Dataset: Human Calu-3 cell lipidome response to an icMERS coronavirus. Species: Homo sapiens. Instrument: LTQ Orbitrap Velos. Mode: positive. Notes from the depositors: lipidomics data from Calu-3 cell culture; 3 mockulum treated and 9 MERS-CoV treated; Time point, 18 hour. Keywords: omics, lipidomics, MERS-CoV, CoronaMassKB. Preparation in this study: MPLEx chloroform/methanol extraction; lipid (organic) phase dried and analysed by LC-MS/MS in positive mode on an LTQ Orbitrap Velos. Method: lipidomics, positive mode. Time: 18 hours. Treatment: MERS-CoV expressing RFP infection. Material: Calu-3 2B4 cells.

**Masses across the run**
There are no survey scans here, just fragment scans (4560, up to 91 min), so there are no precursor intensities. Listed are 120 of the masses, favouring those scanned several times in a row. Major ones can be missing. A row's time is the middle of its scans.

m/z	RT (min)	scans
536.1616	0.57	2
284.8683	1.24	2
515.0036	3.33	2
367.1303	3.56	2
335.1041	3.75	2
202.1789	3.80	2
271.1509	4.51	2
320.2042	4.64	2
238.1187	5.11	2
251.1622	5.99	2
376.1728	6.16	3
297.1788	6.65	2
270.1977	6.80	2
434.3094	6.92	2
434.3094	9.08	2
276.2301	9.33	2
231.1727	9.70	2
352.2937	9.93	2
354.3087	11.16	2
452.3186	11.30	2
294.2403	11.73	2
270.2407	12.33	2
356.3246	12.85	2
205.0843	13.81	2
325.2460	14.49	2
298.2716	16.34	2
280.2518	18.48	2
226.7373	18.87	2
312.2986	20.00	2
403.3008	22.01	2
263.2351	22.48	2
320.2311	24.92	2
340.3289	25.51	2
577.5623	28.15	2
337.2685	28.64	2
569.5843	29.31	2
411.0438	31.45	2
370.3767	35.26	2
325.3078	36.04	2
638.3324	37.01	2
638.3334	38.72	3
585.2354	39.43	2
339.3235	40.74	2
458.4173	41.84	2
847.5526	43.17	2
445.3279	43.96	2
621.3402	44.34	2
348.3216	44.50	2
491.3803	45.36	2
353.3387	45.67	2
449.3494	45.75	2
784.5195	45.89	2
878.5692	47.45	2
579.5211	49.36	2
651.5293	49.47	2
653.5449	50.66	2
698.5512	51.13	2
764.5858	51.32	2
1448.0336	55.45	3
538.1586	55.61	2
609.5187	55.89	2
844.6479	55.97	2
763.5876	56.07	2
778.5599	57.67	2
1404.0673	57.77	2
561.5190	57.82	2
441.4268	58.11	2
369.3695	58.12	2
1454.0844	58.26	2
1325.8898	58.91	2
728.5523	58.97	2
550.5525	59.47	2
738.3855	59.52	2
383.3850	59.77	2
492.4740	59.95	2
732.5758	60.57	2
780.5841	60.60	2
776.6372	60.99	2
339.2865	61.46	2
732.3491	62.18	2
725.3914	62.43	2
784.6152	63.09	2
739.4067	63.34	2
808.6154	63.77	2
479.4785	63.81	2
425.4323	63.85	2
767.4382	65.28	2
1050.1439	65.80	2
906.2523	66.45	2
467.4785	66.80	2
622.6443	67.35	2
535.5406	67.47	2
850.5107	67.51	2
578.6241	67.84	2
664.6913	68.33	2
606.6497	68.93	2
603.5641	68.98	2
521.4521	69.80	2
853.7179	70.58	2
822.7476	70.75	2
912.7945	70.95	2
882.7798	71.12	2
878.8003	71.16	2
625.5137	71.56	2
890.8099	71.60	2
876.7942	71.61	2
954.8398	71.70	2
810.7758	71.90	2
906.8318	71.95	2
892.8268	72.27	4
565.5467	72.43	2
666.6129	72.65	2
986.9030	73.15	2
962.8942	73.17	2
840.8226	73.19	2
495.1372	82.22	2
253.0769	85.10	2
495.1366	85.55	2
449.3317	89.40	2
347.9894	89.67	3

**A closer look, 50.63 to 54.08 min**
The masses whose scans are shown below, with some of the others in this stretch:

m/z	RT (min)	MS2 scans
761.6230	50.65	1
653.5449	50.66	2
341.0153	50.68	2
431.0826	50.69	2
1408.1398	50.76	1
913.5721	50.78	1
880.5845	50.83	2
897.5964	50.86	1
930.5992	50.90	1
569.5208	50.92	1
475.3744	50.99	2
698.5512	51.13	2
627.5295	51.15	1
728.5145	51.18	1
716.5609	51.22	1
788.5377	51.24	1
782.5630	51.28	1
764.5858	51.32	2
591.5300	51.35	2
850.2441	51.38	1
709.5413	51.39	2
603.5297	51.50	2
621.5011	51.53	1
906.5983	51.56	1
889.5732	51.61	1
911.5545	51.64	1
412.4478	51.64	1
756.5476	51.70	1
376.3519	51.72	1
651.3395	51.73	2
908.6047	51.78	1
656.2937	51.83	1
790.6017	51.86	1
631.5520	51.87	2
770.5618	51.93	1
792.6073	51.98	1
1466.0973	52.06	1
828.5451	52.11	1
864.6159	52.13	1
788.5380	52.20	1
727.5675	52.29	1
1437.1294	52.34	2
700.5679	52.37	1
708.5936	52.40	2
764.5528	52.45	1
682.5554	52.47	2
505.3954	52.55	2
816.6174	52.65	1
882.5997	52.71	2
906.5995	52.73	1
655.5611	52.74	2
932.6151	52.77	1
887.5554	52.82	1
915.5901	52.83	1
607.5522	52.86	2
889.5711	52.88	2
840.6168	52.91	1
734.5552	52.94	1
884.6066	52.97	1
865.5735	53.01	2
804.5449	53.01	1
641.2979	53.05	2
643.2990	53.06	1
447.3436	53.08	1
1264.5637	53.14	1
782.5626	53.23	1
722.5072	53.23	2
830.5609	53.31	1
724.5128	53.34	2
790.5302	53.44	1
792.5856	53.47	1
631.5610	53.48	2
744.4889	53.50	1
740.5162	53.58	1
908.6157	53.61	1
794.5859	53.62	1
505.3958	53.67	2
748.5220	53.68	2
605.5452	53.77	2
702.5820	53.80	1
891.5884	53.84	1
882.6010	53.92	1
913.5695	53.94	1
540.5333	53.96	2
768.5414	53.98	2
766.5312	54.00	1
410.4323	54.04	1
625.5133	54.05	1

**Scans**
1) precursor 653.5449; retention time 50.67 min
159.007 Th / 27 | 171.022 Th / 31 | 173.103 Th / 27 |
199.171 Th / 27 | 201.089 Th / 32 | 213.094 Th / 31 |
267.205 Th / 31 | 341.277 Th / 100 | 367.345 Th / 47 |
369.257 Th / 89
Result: Ion formula C43H73O4+; adduct and structure open. A better scan would help confirm this. Much of the strong signal is not assigned to this ion.

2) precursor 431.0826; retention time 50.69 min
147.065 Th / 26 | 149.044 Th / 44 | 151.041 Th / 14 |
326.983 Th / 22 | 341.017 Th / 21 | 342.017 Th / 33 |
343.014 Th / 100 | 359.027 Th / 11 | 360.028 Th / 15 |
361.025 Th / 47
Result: Reads as metal adduct ion. Estimated probability 0.54.

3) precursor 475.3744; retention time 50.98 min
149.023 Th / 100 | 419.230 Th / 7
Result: Ion C30H51O4+, likely [M+H]+ of C30H50O4; structure open. Estimated probability 0.94. Likely class: Benzene and substituted derivatives.
Annotated peaks:
m/z 149.023 C8H5O3+

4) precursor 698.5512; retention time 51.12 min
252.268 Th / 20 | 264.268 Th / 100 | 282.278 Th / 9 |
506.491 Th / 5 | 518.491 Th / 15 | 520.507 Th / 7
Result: Level 3: HexCer 18:1;O2/16:1 | C40H75NO8 | [M+H]+. Double-bond positions are not determined.
Annotated peaks:
m/z 520.507 C34H66NO2+
m/z 518.491 C34H64NO2+
m/z 506.491 C33H64NO2+
m/z 282.278 C18H36NO+
m/z 264.268 C18H34N+
m/z 252.268 C17H34N+

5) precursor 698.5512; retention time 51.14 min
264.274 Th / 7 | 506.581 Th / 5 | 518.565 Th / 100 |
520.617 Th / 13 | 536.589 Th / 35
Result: Ion C40H76NO8+, likely [M+H]+ of C40H75NO8; structure open. Estimated probability 0.93. Likely class: Sphingolipids. A better scan would help confirm this.
Annotated peaks:
m/z 518.565 C36H72N+

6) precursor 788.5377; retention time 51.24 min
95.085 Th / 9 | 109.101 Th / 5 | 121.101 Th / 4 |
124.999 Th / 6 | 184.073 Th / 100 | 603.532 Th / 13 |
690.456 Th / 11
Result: Ion C42H79NO10P+, likely [M+H]+ of C42H78NO10P; structure open. Estimated probability 0.94. Likely class: Glycerophospholipids.
Annotated peaks:
m/z 603.532 C39H71O4+
m/z 184.073 C5H15NO4P+
m/z 124.999 C2H6O4P+
m/z 121.101 C9H13+
m/z 109.101 C8H13+
m/z 95.085 C7H11+

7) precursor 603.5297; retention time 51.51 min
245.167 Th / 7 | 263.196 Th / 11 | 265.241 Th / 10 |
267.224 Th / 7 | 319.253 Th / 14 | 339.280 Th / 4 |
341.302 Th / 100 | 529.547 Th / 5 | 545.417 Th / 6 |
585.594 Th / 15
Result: Ion formula C39H71O4+; adduct and structure open. A better scan would help confirm this.

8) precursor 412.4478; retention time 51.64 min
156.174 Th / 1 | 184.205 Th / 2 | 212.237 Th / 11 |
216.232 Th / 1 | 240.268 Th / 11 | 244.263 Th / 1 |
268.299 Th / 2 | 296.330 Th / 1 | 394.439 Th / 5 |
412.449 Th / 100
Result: Ion C27H58NO+, likely [M+H]+ of C27H57NO; structure open. Estimated probability 0.88. Likely class: Organonitrogen compounds.
Annotated peaks:
m/z 412.449 C27H58NO+ precursor
m/z 394.439 C27H56N+ (loss of H2O)
m/z 296.330 C20H42N+
m/z 268.299 C18H38N+
m/z 244.263 C15H34NO+
m/z 240.268 C16H34N+
m/z 216.232 C13H30NO+
m/z 212.237 C14H30N+
m/z 184.205 C12H26N+
m/z 156.174 C10H22N+

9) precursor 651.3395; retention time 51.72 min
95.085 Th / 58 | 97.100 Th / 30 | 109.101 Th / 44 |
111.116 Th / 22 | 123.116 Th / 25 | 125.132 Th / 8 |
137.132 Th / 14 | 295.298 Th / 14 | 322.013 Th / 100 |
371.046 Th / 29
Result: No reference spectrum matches. No formula scored well. Small ions: 137.132 C10H17+, 125.132 C9H17+, 123.116 C9H15+, 111.116 C8H15+, 109.101 C8H13+, 97.100 C7H13+, 95.085 C7H11+.

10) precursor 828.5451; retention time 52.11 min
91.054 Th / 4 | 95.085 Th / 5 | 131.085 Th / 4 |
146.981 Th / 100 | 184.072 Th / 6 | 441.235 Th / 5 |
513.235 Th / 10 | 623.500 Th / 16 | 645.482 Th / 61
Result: [M+Na]+ of PC 38:6, C46H80NO8P. Estimated probability 0.92.
Annotated peaks:
m/z 513.235 C27H39NaO6P+
m/z 441.235 C21H39NaO6P+
m/z 146.981 C2H5NaO4P+
m/z 131.085 C10H11+
m/z 95.085 C7H11+
m/z 91.054 C7H7+

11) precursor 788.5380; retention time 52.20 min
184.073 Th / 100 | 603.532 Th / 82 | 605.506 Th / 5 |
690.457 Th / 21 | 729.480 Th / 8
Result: Ion C42H79NO10P+, likely [M+H]+ of C42H78NO10P; structure open. Estimated probability 0.99. Likely class: Glycerophospholipids.
Annotated peaks:
m/z 690.457 C40H67O7P+•
m/z 603.532 C39H71O4+
m/z 184.073 C5H15NO4P+

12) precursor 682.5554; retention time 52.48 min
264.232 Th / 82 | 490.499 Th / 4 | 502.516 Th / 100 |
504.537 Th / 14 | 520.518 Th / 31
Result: Reads as inorganic or metal-containing ion. Estimated probability 0.80.

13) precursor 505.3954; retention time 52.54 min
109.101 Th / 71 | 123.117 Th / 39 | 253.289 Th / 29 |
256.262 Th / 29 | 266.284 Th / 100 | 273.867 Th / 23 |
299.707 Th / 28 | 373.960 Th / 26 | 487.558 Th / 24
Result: Best ion formula, uncertain: C30H53N2O4+. Estimated probability 0.84.
Annotated peaks:
m/z 266.284 C18H36N+
m/z 256.262 C16H34NO+
m/z 123.117 C9H15+
m/z 109.101 C8H13+

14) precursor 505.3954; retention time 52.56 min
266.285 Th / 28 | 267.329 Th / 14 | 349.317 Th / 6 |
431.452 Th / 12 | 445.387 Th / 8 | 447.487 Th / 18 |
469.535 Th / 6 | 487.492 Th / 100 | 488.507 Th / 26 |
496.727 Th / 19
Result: Best ion formula, uncertain: C30H53N2O4+. A better scan would help confirm this.

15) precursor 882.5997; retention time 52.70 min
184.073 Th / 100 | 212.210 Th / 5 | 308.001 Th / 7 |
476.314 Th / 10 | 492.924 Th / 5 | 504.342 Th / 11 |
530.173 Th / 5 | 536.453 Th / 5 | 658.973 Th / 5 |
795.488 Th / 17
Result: Best ion formula, uncertain: C45H89NO13P+. This ion alone may not settle the call. Estimated probability 0.75.
Annotated peaks:
m/z 504.342 C26H51NO6P+
m/z 184.073 C5H15NO4P+

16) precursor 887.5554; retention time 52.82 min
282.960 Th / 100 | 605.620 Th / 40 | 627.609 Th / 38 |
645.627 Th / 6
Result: Best ion formula, uncertain: C45H85NaO13P+. A better scan would help confirm this. Estimated probability 0.70.
Annotated peaks:
m/z 605.620 C41H81O2+

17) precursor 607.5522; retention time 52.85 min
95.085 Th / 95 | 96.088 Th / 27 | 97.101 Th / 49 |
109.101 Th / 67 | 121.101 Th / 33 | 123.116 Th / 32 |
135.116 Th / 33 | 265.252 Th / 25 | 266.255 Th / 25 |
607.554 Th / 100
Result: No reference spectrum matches. Tentative formulas, best first: C41H71N2O+, score 0.12. Small ions: 135.116 C10H15+, 123.116 C9H15+, 121.101 C9H13+, 109.101 C8H13+, 97.101 C7H13+, 95.085 C7H11+.

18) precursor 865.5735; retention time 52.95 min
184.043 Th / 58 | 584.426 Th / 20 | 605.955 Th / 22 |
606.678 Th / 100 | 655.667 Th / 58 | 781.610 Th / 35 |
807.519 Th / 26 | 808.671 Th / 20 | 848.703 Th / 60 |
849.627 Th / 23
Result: Best ion formula, uncertain: C45H86O13P+. This ion alone may not settle the call. Much of the strong signal is not assigned to this ion.

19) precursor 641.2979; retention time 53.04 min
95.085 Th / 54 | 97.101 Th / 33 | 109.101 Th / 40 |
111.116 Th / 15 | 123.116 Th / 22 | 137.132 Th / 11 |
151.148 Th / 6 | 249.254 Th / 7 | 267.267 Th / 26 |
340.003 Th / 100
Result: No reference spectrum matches. No formula scored well. Small ions: 151.148 C11H19+, 137.132 C10H17+, 123.116 C9H15+, 111.116 C8H15+, 109.101 C8H13+, 97.101 C7H13+, 95.085 C7H11+.

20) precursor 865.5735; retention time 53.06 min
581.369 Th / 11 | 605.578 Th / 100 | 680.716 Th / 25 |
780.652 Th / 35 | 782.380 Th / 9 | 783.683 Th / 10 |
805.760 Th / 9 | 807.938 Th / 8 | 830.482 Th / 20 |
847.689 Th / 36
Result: Best ion formula, uncertain: C45H86O13P+. This ion alone may not settle the call.

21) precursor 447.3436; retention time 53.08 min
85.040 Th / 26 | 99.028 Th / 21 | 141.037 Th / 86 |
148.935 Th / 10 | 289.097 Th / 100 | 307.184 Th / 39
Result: Best ion formula, uncertain: C28H47O4+. A better scan would help confirm this. Much of the strong signal is not assigned to this ion.

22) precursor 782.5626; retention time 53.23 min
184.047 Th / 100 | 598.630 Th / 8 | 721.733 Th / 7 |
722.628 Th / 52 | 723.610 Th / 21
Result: Ion formula C44H81NO8P+; adduct and structure open. A better scan would help confirm this.

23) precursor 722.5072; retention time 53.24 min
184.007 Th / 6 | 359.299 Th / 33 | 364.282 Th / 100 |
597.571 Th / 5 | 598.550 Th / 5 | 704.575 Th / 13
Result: Ion formula C41H73NO7P+; adduct and structure open. Estimated probability 0.98. Likely class: Glycerophospholipids. A better scan would help confirm this.
Annotated peaks:
m/z 364.282 C22H38NO3+

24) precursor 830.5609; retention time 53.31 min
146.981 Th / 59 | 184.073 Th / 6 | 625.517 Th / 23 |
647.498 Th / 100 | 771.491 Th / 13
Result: Ion C46H82NNaO8P+, likely [M+Na]+ of C46H82NO8P; structure open. Estimated probability 0.78. Likely class: Glycerophospholipids.
Annotated peaks:
m/z 771.491 C43H73NaO8P+ (loss of C3H9N)
m/z 146.981 C2H5NaO4P+

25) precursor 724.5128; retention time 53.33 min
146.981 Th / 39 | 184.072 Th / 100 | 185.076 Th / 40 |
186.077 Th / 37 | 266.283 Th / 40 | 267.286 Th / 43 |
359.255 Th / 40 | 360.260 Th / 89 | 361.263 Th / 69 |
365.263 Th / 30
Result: Ion formula C41H73NO7P+; adduct and structure open. Estimated probability 0.94. Likely class: Glycerophospholipids. What was isolated is the M+2 isotope of that ion.

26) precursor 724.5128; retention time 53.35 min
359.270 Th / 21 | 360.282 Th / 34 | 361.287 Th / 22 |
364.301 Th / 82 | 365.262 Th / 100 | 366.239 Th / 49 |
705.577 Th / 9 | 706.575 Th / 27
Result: Best ion formula, uncertain: C41H73NO7P+. What was isolated is the M+2 isotope of that ion.

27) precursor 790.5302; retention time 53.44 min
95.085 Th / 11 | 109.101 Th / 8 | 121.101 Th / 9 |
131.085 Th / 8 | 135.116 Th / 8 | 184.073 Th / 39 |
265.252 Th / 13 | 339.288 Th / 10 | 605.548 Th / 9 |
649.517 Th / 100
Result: Best ion formula, uncertain: C45H77NO8P+. Estimated probability 0.87. Likely class: Glycerophospholipids. A better scan would help confirm this.
Annotated peaks:
m/z 649.517 C43H69O4+
m/z 605.548 C39H73O4+
m/z 339.288 C21H39O3+
m/z 265.252 C18H33O+
m/z 184.073 C5H15NO4P+
m/z 135.116 C10H15+
m/z 131.085 C10H11+
m/z 121.101 C9H13+
m/z 109.101 C8H13+
m/z 95.085 C7H11+

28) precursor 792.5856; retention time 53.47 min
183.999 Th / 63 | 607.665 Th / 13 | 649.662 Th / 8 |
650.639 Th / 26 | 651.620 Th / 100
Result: Best ion formula, uncertain: C46H83NO7P+. A better scan would help confirm this.

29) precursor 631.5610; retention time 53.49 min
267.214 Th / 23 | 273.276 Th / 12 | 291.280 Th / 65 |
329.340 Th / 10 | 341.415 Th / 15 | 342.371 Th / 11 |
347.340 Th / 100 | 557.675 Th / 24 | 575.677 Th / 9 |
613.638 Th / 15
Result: Ion formula C41H75O4+; adduct and structure open. A better scan would help confirm this.

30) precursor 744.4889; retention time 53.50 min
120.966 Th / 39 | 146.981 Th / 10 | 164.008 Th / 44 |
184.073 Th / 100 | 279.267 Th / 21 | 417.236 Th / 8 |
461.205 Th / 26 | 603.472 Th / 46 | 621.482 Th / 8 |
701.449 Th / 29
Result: Ion formula C41H72NNaO7P+; adduct and structure open. Estimated probability 0.96. Likely class: Glycerophospholipids.
Annotated peaks:
m/z 701.449 C39H67NaO7P+ (loss of C2H5N)
m/z 603.472 C39H64NaO3+
m/z 461.205 C23H35NaO6P+
m/z 417.236 C19H39NaO6P+
m/z 279.267 C19H35O+
m/z 164.008 C2H8NNaO4P+
m/z 146.981 C2H5NaO4P+

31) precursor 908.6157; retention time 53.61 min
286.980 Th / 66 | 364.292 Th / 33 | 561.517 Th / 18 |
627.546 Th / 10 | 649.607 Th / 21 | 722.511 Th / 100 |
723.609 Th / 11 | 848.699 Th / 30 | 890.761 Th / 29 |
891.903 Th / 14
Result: Best ion formula, uncertain: C47H91NO13P+. A better scan would help confirm this.

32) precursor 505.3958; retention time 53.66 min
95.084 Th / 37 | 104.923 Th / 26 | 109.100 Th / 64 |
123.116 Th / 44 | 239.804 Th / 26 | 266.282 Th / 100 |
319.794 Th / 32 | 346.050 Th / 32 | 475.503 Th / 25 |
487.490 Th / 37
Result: Best ion formula, uncertain: C30H53N2O4+. Estimated probability 0.74.
Annotated peaks:
m/z 266.282 C18H36N+
m/z 123.116 C9H15+
m/z 109.100 C8H13+
m/z 95.084 C7H11+

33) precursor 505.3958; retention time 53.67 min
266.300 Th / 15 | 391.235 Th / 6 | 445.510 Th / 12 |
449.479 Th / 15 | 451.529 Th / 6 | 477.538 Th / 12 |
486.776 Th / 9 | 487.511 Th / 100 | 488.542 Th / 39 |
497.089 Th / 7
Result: Best ion formula, uncertain: C30H53N2O4+. A better scan would help confirm this.

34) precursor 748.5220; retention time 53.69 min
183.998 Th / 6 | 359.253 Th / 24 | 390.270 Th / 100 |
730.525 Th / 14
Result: Best ion formula, uncertain: C43H75NO7P+. A better scan would help confirm this.

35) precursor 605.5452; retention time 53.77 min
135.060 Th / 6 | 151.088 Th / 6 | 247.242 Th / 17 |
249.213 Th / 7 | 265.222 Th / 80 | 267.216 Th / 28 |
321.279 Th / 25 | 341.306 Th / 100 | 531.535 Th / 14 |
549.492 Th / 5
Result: Best ion formula, uncertain: C39H73O4+.

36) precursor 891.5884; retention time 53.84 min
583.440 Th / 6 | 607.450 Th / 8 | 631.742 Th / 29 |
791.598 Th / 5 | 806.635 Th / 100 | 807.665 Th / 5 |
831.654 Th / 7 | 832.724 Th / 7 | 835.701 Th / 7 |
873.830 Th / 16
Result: Best ion formula, uncertain: C47H88O13P+. This ion alone may not settle the call. Much of the strong signal is not assigned to this ion.

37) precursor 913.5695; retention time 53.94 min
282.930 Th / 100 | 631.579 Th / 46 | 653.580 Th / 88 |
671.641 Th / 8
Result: Best ion formula, uncertain: C47H87NaO13P+. A better scan would help confirm this. Estimated probability 0.73.
Annotated peaks:
m/z 653.580 C42H78NaO3+
m/z 631.579 C45H75O+

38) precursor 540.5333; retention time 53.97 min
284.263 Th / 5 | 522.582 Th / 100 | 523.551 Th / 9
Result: Reads as inorganic or metal-containing ion. Estimated probability 0.65.

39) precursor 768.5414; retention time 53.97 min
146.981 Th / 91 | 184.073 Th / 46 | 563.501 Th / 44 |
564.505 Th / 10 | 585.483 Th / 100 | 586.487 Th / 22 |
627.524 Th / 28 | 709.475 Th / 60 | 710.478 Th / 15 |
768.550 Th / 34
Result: Best ion formula, uncertain: C41H80NNaO8P+. Estimated probability 0.74. Likely class: Glycerophospholipids.
Annotated peaks:
m/z 768.550 C41H80NNaO8P+ precursor
m/z 709.475 C38H71NaO8P+ (loss of C3H9N)
m/z 146.981 C2H5NaO4P+

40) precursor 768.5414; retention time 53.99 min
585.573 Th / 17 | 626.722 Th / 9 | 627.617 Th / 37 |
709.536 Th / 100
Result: A weak lead: PE 38:5, C43H76NO8P, [M+H]+. What was isolated is the M+2 isotope of that ion. Estimated probability 0.68.

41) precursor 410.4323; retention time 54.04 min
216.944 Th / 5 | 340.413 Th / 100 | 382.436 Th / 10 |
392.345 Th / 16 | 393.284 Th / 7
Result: Best ion formula, uncertain: C27H56NO+. A better scan would help confirm this.

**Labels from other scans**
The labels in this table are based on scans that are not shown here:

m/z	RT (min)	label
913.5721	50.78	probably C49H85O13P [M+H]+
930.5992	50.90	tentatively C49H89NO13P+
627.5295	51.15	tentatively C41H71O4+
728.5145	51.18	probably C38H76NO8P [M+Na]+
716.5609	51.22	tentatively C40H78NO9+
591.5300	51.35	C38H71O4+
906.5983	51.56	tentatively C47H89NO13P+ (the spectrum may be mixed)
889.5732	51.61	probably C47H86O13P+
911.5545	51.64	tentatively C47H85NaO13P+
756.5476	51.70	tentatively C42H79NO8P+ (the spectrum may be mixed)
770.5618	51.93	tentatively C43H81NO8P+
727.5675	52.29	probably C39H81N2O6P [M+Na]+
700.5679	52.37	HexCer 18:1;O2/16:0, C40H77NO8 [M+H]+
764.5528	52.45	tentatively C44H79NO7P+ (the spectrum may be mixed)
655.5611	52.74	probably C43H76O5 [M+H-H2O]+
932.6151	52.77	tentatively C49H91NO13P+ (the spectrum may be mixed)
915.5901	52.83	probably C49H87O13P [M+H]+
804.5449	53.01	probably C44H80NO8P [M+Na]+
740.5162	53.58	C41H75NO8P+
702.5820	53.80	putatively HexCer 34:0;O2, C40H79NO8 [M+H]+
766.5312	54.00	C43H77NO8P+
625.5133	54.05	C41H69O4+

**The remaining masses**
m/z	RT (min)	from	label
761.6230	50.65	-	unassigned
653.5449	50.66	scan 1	probably C43H73O4+ (the spectrum may be mixed)
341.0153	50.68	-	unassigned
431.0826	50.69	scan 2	probably a metal adduct ion
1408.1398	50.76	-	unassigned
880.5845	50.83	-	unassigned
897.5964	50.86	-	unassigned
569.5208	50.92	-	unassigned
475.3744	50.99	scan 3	probably C30H50O4 [M+H]+
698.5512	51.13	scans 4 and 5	HexCer 18:1;O2/16:1, C40H75NO8 [M+H]+
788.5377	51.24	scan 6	probably C42H78NO10P [M+H]+
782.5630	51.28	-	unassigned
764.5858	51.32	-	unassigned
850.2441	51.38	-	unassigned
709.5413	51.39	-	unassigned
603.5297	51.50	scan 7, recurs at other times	probably C39H71O4+ (perhaps background, or a peak's tail)
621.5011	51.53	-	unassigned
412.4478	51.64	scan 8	probably C27H57NO [M+H]+
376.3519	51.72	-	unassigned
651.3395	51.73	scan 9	unassigned
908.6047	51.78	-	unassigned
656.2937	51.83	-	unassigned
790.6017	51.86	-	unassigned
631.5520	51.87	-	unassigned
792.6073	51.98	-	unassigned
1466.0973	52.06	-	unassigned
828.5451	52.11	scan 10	PC 38:6, C46H80NO8P [M+Na]+
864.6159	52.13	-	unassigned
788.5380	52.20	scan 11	probably C42H78NO10P [M+H]+
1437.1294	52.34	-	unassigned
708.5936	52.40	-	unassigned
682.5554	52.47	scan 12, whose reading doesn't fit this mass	unassigned
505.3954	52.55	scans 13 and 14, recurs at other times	tentatively C30H53N2O4+ (perhaps background, or a peak's tail)
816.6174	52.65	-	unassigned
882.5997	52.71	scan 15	tentatively C45H89NO13P+
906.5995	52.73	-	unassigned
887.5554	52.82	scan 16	tentatively C45H85NaO13P+
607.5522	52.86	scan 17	unassigned
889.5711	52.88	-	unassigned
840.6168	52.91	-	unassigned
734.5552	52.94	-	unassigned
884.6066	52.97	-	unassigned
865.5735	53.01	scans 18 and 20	tentatively C45H86O13P+ (the spectrum may be mixed)
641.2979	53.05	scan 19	unassigned
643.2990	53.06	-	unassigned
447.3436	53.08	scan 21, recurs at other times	tentatively C28H47O4+ (the spectrum may be mixed) (perhaps background, or a peak's tail)
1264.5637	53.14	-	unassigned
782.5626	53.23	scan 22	probably C44H81NO8P+
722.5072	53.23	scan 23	probably C41H73NO7P+
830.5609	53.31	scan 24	probably C46H82NO8P [M+Na]+
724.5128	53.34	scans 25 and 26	perhaps an isotope peak of C41H73NO7P+
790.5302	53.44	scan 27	tentatively C45H77NO8P+
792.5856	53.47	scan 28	tentatively C46H83NO7P+
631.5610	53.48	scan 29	probably C41H75O4+
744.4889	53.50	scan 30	C41H72NNaO7P+
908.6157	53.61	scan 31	tentatively C47H91NO13P+
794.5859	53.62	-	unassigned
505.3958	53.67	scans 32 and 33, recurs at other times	tentatively C30H53N2O4+ (perhaps background, or a peak's tail)
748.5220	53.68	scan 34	tentatively C43H75NO7P+
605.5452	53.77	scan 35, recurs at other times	tentatively C39H73O4+ (perhaps background, or a peak's tail)
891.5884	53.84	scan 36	tentatively C47H88O13P+ (the spectrum may be mixed)
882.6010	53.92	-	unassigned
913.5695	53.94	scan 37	tentatively C47H87NaO13P+
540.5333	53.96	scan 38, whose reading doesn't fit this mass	unassigned
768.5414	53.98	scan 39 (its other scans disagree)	tentatively C41H80NNaO8P+
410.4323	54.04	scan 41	tentatively C27H56NO+